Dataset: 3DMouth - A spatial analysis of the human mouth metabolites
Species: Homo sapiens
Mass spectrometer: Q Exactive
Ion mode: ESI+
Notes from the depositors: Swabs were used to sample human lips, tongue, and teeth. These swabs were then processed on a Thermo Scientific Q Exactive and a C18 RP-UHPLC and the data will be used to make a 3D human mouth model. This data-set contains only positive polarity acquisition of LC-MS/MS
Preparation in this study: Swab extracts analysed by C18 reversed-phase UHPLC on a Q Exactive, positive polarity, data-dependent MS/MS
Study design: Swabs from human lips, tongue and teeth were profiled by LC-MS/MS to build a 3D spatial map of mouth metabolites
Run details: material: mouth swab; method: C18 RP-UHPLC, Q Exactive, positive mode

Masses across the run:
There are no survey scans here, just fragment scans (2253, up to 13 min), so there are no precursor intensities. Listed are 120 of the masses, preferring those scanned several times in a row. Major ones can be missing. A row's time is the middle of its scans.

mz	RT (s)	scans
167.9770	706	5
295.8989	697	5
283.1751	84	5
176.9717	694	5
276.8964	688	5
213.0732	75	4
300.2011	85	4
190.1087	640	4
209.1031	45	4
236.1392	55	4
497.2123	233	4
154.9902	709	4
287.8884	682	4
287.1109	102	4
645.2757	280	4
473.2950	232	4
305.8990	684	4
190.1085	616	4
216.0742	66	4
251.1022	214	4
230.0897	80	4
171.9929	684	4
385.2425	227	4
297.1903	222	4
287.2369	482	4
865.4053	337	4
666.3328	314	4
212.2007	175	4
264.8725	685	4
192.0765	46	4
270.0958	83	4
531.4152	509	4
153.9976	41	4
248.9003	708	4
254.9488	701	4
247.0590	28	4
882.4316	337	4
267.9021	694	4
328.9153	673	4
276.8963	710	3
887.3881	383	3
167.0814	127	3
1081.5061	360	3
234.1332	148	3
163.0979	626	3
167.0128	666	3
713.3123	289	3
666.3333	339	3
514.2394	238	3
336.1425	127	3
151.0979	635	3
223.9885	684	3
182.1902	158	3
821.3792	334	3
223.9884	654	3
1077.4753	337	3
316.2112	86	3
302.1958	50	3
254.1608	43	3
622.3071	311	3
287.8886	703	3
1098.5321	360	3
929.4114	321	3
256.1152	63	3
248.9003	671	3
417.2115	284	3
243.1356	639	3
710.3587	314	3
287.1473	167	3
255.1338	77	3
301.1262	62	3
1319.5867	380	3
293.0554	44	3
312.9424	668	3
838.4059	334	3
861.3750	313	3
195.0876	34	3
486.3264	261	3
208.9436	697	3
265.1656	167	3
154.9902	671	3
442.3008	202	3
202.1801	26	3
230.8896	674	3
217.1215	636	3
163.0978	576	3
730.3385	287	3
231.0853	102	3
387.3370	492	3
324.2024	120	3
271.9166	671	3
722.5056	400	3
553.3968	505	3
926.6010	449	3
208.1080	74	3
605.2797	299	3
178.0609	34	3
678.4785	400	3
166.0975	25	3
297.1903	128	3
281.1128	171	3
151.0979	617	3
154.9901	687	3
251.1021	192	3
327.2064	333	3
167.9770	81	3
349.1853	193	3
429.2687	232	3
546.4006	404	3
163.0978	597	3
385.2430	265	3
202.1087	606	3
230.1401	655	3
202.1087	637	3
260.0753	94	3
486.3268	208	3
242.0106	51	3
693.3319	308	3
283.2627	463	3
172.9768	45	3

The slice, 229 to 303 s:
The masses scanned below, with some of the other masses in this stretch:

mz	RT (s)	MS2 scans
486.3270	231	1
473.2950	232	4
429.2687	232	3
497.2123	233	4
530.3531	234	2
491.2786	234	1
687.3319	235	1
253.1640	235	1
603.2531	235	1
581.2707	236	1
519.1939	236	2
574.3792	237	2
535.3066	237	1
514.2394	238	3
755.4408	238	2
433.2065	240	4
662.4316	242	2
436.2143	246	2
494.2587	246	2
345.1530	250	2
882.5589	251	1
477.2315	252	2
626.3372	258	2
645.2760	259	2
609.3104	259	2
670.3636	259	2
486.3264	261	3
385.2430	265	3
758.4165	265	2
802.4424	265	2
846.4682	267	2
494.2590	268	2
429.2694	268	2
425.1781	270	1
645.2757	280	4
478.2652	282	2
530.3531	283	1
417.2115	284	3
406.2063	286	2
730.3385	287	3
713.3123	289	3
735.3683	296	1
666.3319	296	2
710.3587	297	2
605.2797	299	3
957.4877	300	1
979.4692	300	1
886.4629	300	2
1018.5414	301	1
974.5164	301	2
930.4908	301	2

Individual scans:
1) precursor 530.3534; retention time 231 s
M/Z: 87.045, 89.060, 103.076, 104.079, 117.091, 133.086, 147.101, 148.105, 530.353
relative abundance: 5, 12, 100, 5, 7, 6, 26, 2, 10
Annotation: [M+NH4]+ of C24H48O11; best candidate, uncertain: C=CCOCCOCCOCCOCCOCCOCCOCCOCCOCCOCCOC. Class: Organooxygen compounds.
Fragment ions: 87.045 = C4H7O2+; 89.060 = C4H9O2+; 103.076 = C5H11O2+; 117.091 = C6H13O2+; 147.101 = C7H15O3+; 530.353 = precursor
Possible structures for C24H48O11 [M+NH4]+ (probability): C=CCOCCOCCOCCOCCOCCOCCOCCOCCOCCOCCOC (55%); C=COCCCOCCOCCOCCOCCOCCOCCOCCOCCOCCOC (3%); not listed (42%)

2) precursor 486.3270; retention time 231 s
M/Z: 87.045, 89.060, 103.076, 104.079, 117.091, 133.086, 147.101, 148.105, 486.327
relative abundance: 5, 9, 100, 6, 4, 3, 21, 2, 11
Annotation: [M+NH4]+ of C22H44O10; best candidate, uncertain: C=CCOCCOCCOCCOCCOCCOCCOCCOCCOCCOC. Class: Organooxygen compounds.
Fragment ions: 87.045 = C4H7O2+; 89.060 = C4H9O2+; 103.076 = C5H11O2+; 117.091 = C6H13O2+; 147.101 = C7H15O3+; 486.327 = precursor
Possible structures for C22H44O10 [M+NH4]+ (probability): C=CCOCCOCCOCCOCCOCCOCCOCCOCCOCCOC (58%); not listed (42%)

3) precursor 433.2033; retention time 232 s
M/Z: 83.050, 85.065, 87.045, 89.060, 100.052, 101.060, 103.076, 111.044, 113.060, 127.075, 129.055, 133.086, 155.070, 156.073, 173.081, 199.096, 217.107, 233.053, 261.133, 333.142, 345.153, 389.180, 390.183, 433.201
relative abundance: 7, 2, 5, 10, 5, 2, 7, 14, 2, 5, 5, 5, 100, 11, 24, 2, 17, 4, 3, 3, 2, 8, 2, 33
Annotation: [M+H]+ of C20H32O10; best candidate, uncertain: 1,4,7,14,17,20-hexaoxacyclohexacosane-8,13,21,26-tetrone, O=C1CCCCC(=O)OCCOCCOC(=O)CCCCC(=O)OCCOCCO1. Class: Carboxylic acids and derivatives.
Fragment ions: 83.050 = C5H7O+; 87.045 = C4H7O2+; 89.060 = C4H9O2+; 103.076 = C5H11O2+; 111.044 = C6H7O2+; 127.075 = C7H11O2+; 129.055 = C6H9O3+; 173.081 = C8H13O4+; 217.107 = C10H17O5+; 389.180 = C18H29O9+ (C2H4O lost)
Possible structures for C20H32O10 [M+H]+ (probability): 1,4,7,14,17,20-hexaoxacyclohexacosane-8,13,21,26-tetrone, O=C1CCCCC(=O)OCCOCCOC(=O)CCCCC(=O)OCCOCCO1 (65%); not listed (35%)

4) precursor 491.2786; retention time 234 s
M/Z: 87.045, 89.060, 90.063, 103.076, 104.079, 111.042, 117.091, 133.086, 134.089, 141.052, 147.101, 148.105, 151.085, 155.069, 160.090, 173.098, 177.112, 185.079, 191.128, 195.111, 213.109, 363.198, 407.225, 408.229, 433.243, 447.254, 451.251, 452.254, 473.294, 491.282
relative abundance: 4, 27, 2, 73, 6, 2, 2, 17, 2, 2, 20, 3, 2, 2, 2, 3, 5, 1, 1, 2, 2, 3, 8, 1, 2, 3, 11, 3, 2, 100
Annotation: Elutes with scan 2, and together they fit one molecule, C22H44O10, as [M+NH4]+ there and [M+Na]+ here. That would make the ion C22H44NaO10+.
Fragment ions: 87.045 = C4H7O2+; 89.060 = C4H9O2+; 103.076 = C5H11O2+; 147.101 = C7H15O3+; 177.112 = C8H17O4+; 407.225 = C17H36NaO9+ (C5H8O lost); 447.254 = C20H40NaO9+ (C2H4O lost); 491.282 = precursor

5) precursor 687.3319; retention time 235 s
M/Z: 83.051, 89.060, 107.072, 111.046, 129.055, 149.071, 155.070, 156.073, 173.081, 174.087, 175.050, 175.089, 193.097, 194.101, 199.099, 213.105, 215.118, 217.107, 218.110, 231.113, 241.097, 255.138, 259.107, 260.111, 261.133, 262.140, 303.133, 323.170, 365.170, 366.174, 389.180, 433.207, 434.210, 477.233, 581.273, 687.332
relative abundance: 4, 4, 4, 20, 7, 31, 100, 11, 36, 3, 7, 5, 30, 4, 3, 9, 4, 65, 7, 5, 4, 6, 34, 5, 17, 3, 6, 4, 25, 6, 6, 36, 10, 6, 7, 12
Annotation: Ion formula probably C32H51N2O14+.
Fragment ions: 83.051 = C5H7O+; 89.060 = C4H9O2+; 111.046 = C6H7O2+; 129.055 = C6H9O3+; 149.071 = C8H9N2O+; 173.081 = C8H13O4+; 175.050 = C9H7N2O2+; 193.097 = C10H13N2O2+; 215.118 = C13H15N2O+; 217.107 = C10H17O5+; 231.113 = C13H15N2O2+; 241.097 = C14H13N2O2+; 255.138 = C17H19O2+; 259.107 = C14H15N2O3+; 261.133 = C12H21O6+; 303.133 = C16H19N2O4+; 365.170 = C18H25N2O6+; 581.273 = C28H41N2O11+ (C4H10O3 lost); 687.332 = precursor

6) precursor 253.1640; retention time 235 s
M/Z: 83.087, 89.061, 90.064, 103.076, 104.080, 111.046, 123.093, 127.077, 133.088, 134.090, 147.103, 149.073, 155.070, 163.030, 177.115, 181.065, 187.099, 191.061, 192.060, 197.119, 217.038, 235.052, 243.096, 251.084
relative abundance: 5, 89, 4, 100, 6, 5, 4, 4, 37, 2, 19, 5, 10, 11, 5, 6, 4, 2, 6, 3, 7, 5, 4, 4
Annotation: [M+H]+ of C11H24O6; probably 2,5,8,11,14-Pentaoxahexadecan-16-ol, COCCOCCOCCOCCOCCO or a near isomer.
Fragment ions: 83.087 = C6H11+; 89.061 = C4H9O2+ (C7H16O4 lost); 103.076 = C5H11O2+ (C6H14O4 lost); 111.046 = C6H7O2+; 147.103 = C7H15O3+ (C4H10O3 lost)
Possible structures for C11H24O6 [M+H]+ (probability): 2,5,8,11,14-Pentaoxahexadecan-16-ol, COCCOCCOCCOCCOCCO (46%); not listed (54%)

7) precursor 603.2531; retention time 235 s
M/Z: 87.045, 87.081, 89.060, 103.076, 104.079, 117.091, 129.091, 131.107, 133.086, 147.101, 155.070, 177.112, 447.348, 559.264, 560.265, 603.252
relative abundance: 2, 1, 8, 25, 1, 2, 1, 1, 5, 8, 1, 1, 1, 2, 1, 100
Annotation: Small ions: 89.060 C4H9O2+, 87.045 C4H7O2+. Commonly read as 89.060 (polyethylene glycol unit), though other structures fit. Candidate ion formulas, none certain: C24H43O17+ 0.10. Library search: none.

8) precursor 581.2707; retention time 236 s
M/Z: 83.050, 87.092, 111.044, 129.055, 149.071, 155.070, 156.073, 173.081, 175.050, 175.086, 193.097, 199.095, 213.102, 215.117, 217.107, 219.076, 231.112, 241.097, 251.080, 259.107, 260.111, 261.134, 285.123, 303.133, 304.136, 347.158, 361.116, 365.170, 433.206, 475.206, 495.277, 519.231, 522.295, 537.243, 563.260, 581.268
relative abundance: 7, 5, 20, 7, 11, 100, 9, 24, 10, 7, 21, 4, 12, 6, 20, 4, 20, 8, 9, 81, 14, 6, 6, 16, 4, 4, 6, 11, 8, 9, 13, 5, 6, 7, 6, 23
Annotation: Small ions: 87.092 C4H11N2+. Candidate ion formulas, none certain: C29H37N6O7+ 0.13. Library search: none.

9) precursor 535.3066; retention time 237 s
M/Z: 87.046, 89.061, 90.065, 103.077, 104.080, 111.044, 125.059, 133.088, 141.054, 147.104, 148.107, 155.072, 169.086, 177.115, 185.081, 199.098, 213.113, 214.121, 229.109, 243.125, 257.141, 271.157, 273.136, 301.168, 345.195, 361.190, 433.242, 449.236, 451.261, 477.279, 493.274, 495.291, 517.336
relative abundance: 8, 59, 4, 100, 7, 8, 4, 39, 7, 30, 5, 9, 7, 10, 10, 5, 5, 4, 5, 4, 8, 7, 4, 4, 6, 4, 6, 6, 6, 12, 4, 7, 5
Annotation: Elutes with scan 1, and the two masses fit one molecule, C24H48O11, as [M+NH4]+ there and [M+Na]+ here. The ion is then C24H48NaO11+.
Fragment ions: 87.046 = C4H7O2+; 89.061 = C4H9O2+; 103.077 = C5H11O2+; 111.044 = C6H7O2+; 141.054 = C7H9O3+; 169.086 = C9H13O3+; 185.081 = C9H13O4+; 199.098 = C10H15O4+; 213.113 = C11H17O4+; 229.109 = C11H17O5+; 243.125 = C12H19O5+; 257.141 = C13H21O5+; 271.157 = C14H23O5+; 273.136 = C13H21O6+

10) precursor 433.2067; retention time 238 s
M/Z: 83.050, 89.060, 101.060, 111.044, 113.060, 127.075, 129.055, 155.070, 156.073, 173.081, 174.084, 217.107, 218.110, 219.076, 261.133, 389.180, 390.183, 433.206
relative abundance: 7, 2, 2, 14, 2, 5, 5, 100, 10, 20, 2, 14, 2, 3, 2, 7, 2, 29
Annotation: [M+H]+ of C20H32O10; best candidate, uncertain: 1,4,7,14,17,20-hexaoxacyclohexacosane-8,13,21,26-tetrone, O=C1CCCCC(=O)OCCOCCOC(=O)CCCCC(=O)OCCOCCO1.
Fragment ions: 83.050 = C5H7O+; 111.044 = C6H7O2+; 127.075 = C7H11O2+; 129.055 = C6H9O3+; 173.081 = C8H13O4+; 217.107 = C10H17O5+; 389.180 = C18H29O9+ (C2H4O lost); 433.206 = precursor
Possible structures for C20H32O10 [M+H]+ (probability): 1,4,7,14,17,20-hexaoxacyclohexacosane-8,13,21,26-tetrone, O=C1CCCCC(=O)OCCOCCOC(=O)CCCCC(=O)OCCOCCO1 (67%); not listed (33%)

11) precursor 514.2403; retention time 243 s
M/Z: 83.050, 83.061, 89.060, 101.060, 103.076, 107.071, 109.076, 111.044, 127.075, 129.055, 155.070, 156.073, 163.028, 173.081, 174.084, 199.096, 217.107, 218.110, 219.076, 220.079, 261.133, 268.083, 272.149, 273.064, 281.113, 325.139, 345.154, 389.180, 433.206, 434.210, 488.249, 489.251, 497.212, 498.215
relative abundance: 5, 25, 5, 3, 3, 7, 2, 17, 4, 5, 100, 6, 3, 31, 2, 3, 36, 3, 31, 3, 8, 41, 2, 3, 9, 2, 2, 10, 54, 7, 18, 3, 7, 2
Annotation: Small ions: 107.071 C4H11O3+, 89.060 C4H9O2+, 83.061 C4H7N2+. Candidate ion formulas, none certain: C23H36N3O10+ 0.31. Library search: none.

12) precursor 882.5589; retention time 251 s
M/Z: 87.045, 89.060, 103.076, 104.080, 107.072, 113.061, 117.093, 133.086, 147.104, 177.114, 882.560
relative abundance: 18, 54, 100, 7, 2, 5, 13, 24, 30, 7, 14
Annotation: Small ions: 117.093 C6H13O2+, 113.061 C6H9O2+, 89.060 C4H9O2+, 87.045 C4H7O2+. Commonly read as 89.060 (polyethylene glycol unit), though other structures fit. Formula: undetermined. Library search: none.

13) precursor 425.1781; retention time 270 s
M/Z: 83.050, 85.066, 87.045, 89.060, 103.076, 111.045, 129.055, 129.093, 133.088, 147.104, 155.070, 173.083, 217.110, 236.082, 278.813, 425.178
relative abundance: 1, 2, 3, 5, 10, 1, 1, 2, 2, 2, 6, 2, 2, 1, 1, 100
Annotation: Ion C19H30NaO9+, likely [M+Na]+ of C19H30O9; structure open. Another ion of the same compound would help confirm this.
Fragment ions: 83.050 = C5H7O+; 85.066 = C5H9O+; 87.045 = C4H7O2+; 89.060 = C4H9O2+; 103.076 = C5H11O2+; 111.045 = C6H7O2+; 129.055 = C6H9O3+; 129.093 = C7H13O2+; 425.178 = precursor

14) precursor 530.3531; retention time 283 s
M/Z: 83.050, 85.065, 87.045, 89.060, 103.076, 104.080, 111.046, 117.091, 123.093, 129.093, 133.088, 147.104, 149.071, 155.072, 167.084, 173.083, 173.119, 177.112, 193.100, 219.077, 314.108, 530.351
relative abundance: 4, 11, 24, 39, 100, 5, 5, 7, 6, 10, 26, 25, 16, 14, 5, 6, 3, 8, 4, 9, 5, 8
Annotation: The ion is C24H52NO11+.
Fragment ions: 85.065 = C5H9O+; 87.045 = C4H7O2+; 89.060 = C4H9O2+; 103.076 = C5H11O2+; 111.046 = C6H7O2+; 117.091 = C6H13O2+; 129.093 = C7H13O2+; 177.112 = C8H17O4+; 530.351 = precursor

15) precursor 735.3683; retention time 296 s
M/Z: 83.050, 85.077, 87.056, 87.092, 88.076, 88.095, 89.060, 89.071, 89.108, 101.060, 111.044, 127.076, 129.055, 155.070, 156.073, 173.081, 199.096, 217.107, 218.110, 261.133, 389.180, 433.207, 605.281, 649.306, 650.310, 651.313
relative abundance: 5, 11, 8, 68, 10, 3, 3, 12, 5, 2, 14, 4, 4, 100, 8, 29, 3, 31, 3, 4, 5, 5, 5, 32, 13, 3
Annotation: Small ions: 89.071 C3H9N2O+, 88.076 C4H10NO+, 87.092 C4H11N2+, 87.056 C3H7N2O+, 85.077 C4H9N2+. Formula: undetermined. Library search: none.

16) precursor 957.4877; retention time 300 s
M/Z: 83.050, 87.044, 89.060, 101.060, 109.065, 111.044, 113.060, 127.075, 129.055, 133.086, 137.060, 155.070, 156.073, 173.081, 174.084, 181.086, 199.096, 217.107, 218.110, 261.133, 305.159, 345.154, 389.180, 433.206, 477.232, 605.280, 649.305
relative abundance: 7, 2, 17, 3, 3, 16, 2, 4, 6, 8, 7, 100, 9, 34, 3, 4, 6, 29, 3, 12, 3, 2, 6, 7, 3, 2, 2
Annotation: Ion formula probably C44H77O22+. Another ion of the same compound would help confirm this.
Fragment ions: 83.050 = C5H7O+; 89.060 = C4H9O2+; 111.044 = C6H7O2+; 127.075 = C7H11O2+; 129.055 = C6H9O3+; 137.060 = C8H9O2+; 173.081 = C8H13O4+; 199.096 = C10H15O4+; 217.107 = C10H17O5+; 261.133 = C12H21O6+; 389.180 = C18H29O9+

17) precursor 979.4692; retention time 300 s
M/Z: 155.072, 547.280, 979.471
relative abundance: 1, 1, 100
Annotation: Ion formula probably C44H76NaO22+. Another ion of the same compound would help confirm this.
Fragment ions: 547.280 = C26H43O12+; 979.471 = precursor

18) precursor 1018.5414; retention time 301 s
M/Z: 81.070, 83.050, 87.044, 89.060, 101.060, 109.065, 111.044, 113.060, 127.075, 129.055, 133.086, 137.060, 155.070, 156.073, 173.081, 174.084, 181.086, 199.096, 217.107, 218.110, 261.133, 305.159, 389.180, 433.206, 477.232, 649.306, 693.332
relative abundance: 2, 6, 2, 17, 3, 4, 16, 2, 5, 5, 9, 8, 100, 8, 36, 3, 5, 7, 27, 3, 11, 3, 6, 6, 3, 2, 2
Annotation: Ion formula probably C46H84NO23+.
Fragment ions: 83.050 = C5H7O+; 89.060 = C4H9O2+; 111.044 = C6H7O2+; 127.075 = C7H11O2+; 129.055 = C6H9O3+; 137.060 = C8H9O2+; 173.081 = C8H13O4+; 181.086 = C10H13O3+; 199.096 = C10H15O4+; 217.107 = C10H17O5+; 261.133 = C12H21O6+; 389.180 = C18H29O9+

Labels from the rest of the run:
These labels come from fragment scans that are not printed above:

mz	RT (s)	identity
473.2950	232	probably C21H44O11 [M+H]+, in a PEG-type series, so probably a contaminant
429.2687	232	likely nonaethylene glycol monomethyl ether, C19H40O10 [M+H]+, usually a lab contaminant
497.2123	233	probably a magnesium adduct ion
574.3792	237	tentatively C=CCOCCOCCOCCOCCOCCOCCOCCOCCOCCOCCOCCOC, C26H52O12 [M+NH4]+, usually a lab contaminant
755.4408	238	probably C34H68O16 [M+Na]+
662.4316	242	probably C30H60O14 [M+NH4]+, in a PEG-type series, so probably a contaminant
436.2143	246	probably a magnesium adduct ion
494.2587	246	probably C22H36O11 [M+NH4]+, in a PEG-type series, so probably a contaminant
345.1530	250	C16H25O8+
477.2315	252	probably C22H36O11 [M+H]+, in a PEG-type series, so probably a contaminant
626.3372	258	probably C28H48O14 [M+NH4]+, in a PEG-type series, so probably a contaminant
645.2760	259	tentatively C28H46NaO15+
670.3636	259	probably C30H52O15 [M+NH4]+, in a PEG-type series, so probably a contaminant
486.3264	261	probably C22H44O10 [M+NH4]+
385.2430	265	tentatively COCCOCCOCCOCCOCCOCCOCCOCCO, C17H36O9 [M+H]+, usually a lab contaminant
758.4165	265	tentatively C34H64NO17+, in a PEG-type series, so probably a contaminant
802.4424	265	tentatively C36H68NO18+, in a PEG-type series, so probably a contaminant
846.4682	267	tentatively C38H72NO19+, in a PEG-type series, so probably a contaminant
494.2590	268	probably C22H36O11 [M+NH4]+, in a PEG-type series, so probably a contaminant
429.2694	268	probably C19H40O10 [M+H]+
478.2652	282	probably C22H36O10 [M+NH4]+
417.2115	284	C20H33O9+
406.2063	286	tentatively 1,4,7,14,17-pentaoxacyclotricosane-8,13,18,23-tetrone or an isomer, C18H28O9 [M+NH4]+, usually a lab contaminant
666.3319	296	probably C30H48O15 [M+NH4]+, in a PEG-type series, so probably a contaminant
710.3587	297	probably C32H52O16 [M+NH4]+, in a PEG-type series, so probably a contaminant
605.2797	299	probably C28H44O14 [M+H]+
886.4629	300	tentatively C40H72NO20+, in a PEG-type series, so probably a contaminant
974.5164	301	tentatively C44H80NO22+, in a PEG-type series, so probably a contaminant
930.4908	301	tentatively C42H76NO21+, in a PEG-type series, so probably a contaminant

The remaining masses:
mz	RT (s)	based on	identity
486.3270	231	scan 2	tentatively C=CCOCCOCCOCCOCCOCCOCCOCCOCCOCCOC, C22H44O10 [M+NH4]+, usually a lab contaminant
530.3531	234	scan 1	tentatively C=CCOCCOCCOCCOCCOCCOCCOCCOCCOCCOCCOC, C24H48O11 [M+NH4]+, usually a lab contaminant
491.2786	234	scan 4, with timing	probably [M+Na]+ of the molecule that gives 486.3270 (tentatively C=CCOCCOCCOCCOCCOCCOCCOCCOCCOCCOC), usually a lab contaminant
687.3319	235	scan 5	tentatively C32H51N2O14+
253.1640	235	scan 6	likely 2,5,8,11,14-Pentaoxahexadecan-16-ol or an isomer, C11H24O6 [M+H]+, usually a lab contaminant
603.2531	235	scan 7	not assigned
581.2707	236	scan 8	not assigned
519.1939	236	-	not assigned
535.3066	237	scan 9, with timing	probably [M+Na]+ of the molecule that gives 530.3531 (tentatively C=CCOCCOCCOCCOCCOCCOCCOCCOCCOCCOCCOC), usually a lab contaminant
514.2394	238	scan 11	not assigned
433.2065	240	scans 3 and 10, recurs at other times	tentatively 1,4,7,14,17,20-hexaoxacyclohexacosane-8,13,21,26-tetrone, C20H32O10 [M+H]+, usually a lab contaminant (perhaps background, or a peak's tail)
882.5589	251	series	probably a PEG-type polymer or detergent, one of a series 44.026 Da apart in neutral mass
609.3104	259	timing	probably [M+H]+ of the molecule that gives 626.3372 (C28H48O14), in a PEG-type series, so probably a contaminant
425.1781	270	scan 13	probably C19H30O9 [M+Na]+
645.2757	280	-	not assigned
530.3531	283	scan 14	C24H52NO11+
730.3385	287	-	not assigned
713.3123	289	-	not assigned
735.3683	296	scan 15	not assigned
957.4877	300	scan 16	tentatively C44H77O22+, in a PEG-type series, so probably a contaminant
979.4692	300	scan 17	tentatively C44H76NaO22+
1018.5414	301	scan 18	tentatively C46H84NO23+, in a PEG-type series, so probably a contaminant

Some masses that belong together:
- At 231 s, 2 masses probably come from one molecule, tentatively C=CCOCCOCCOCCOCCOCCOCCOCCOCCOCCOC (C22H44O10), usually a lab contaminant: 486.3270 [M+NH4]+ and 491.2786 [M+Na]+.
- At 234 s, 2 masses probably come from one molecule, tentatively C=CCOCCOCCOCCOCCOCCOCCOCCOCCOCCOCCOC (C24H48O11), usually a lab contaminant: 530.3531 [M+NH4]+ and 535.3066 [M+Na]+.
- At 258 s, 2 masses probably come from one molecule, C28H48O14, in a PEG-type series, so probably a contaminant: 626.3372 [M+NH4]+ and 609.3104 [M+H]+.